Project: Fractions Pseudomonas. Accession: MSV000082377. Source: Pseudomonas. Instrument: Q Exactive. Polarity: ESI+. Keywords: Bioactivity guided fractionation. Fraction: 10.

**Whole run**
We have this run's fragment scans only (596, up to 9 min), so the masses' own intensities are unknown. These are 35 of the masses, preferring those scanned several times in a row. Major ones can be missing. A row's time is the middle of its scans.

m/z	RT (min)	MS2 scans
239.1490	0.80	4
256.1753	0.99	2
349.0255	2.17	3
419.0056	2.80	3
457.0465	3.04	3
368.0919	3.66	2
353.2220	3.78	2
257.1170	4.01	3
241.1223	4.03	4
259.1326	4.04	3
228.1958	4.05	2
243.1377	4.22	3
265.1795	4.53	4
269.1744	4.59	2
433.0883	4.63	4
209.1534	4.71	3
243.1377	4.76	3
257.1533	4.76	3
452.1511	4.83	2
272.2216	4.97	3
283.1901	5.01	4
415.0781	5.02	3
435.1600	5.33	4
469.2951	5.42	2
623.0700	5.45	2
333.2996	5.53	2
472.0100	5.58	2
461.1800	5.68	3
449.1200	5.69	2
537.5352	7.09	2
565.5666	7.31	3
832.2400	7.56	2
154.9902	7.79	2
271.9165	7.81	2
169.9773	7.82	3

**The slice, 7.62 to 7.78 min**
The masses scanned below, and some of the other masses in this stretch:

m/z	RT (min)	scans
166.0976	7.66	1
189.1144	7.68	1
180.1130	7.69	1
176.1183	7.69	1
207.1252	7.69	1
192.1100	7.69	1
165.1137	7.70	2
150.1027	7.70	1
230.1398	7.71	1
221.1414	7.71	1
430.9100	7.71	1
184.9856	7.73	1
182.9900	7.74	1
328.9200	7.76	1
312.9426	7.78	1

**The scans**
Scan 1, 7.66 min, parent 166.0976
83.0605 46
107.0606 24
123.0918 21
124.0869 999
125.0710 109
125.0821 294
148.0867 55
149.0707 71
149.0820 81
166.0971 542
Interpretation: Composition C8H12N3O+; not identified further. Estimated probability 0.99.
Peak assignments: 83.0605 C4H7N2+ (loss of C4H5NO); 124.0869 C6H10N3+ (loss of C2H2O); 125.0710 C6H9N2O+ (loss of C2H3N); 148.0867 C8H10N3+ (loss of H2O); 149.0707 C8H9N2O+ (loss of NH3); 166.0971 precursor

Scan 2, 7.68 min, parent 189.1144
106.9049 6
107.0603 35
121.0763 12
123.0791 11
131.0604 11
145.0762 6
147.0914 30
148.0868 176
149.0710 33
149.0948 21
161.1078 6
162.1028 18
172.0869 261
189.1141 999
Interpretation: Composition C10H13N4+; not identified further. May be an in-source fragment. Estimated probability 1.00.
Peak assignments: 107.0603 C6H7N2+ (loss of C4H6N2); 121.0763 C7H9N2+ (loss of C3H4N2); 131.0604 C8H7N2+ (loss of C2H6N2); 147.0914 C9H11N2+ (loss of CH2N2); 148.0868 C8H10N3+ (loss of C2H3N); 162.1028 C9H12N3+ (loss of HCN); 172.0869 C10H10N3+ (loss of NH3); 189.1141 precursor

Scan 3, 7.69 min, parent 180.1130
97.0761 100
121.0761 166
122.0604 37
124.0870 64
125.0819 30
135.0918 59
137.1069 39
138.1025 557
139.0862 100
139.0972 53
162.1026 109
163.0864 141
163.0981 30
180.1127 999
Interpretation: Ion formula probably C9H14N3O+. Estimated probability 0.81.
Peak assignments: 97.0761 C5H9N2+ (loss of C4H5NO); 121.0761 C7H9N2+ (loss of C2H5NO); 122.0604 C7H8NO+ (loss of C2H6N2); 124.0870 C6H10N3+ (loss of C3H4O); 135.0918 C8H11N2+ (loss of CH3NO); 137.1069 C8H13N2+ (loss of HNCO); 138.1025 C7H12N3+ (loss of C2H2O); 139.0862 C7H11N2O+ (loss of C2H3N); 162.1026 C9H12N3+ (loss of H2O); 163.0864 C9H11N2O+ (loss of NH3); 180.1127 precursor

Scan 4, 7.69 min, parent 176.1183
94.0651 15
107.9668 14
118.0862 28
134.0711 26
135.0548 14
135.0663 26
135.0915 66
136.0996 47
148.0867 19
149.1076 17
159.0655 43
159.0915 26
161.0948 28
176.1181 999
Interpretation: Composition C10H14N3+; not identified further. Estimated probability 0.95.
Peak assignments: 94.0651 C6H8N+ (loss of C4H6N2); 134.0711 C7H8N3+ (loss of C3H6); 135.0915 C8H11N2+ (loss of C2H3N); 136.0996 C8H12N2+•; 148.0867 C8H10N3+ (loss of C2H4); 149.1076 C9H13N2+ (loss of HCN); 159.0915 C10H11N2+ (loss of NH3); 161.0948 C9H11N3+•; 176.1181 precursor

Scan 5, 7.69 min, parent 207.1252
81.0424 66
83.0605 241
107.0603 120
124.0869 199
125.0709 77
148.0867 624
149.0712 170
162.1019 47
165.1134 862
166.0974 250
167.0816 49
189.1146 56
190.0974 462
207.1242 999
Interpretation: Composition C10H15N4O+; not identified further. Estimated probability 0.99.
Peak assignments: 83.0605 C4H7N2+; 107.0603 C6H7N2+; 124.0869 C6H10N3+ (loss of C4H5NO); 125.0709 C6H9N2O+ (loss of C4H6N2); 148.0867 C8H10N3+ (loss of C2H5NO); 149.0712 C8H9N2O+ (loss of C2H6N2); 162.1019 C9H12N3+ (loss of CH3NO); 165.1134 C8H13N4+ (loss of C2H2O); 166.0974 C8H12N3O+ (loss of C2H3N); 190.0974 C10H12N3O+ (loss of NH3); 207.1242 precursor

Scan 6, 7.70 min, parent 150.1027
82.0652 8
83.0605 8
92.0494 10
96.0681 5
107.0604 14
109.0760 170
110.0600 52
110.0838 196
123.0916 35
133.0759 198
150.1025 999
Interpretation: Composition C8H12N3+; not identified further. Estimated probability 1.00.
Peak assignments: 82.0652 C5H8N+ (loss of C3H4N2); 92.0494 C6H6N+ (loss of C2H6N2); 107.0604 C6H7N2+ (loss of C2H5N); 109.0760 C6H9N2+ (loss of C2H3N); 123.0916 C7H11N2+ (loss of HCN); 133.0759 C8H9N2+ (loss of NH3); 150.1025 precursor

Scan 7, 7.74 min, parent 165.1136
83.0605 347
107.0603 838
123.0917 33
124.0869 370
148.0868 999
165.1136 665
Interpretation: Composition C8H13N4+; not identified further. Estimated probability 1.00.
Peak assignments: 83.0605 C4H7N2+ (loss of C4H6N2); 107.0603 C6H7N2+ (loss of C2H6N2); 124.0869 C6H10N3+ (loss of C2H3N); 148.0868 C8H10N3+ (loss of NH3); 165.1136 precursor

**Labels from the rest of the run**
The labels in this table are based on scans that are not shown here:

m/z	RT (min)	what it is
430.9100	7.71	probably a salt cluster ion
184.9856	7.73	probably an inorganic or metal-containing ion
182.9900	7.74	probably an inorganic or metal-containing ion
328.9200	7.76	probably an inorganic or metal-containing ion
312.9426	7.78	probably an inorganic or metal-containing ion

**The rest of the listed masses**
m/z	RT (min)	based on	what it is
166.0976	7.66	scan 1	C8H12N3O+
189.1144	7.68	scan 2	C10H13N4+
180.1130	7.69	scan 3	tentatively C9H14N3O+
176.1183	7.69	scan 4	C10H14N3+
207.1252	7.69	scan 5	C10H15N4O+
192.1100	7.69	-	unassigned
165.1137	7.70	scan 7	C8H13N4+
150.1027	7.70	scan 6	C8H12N3+
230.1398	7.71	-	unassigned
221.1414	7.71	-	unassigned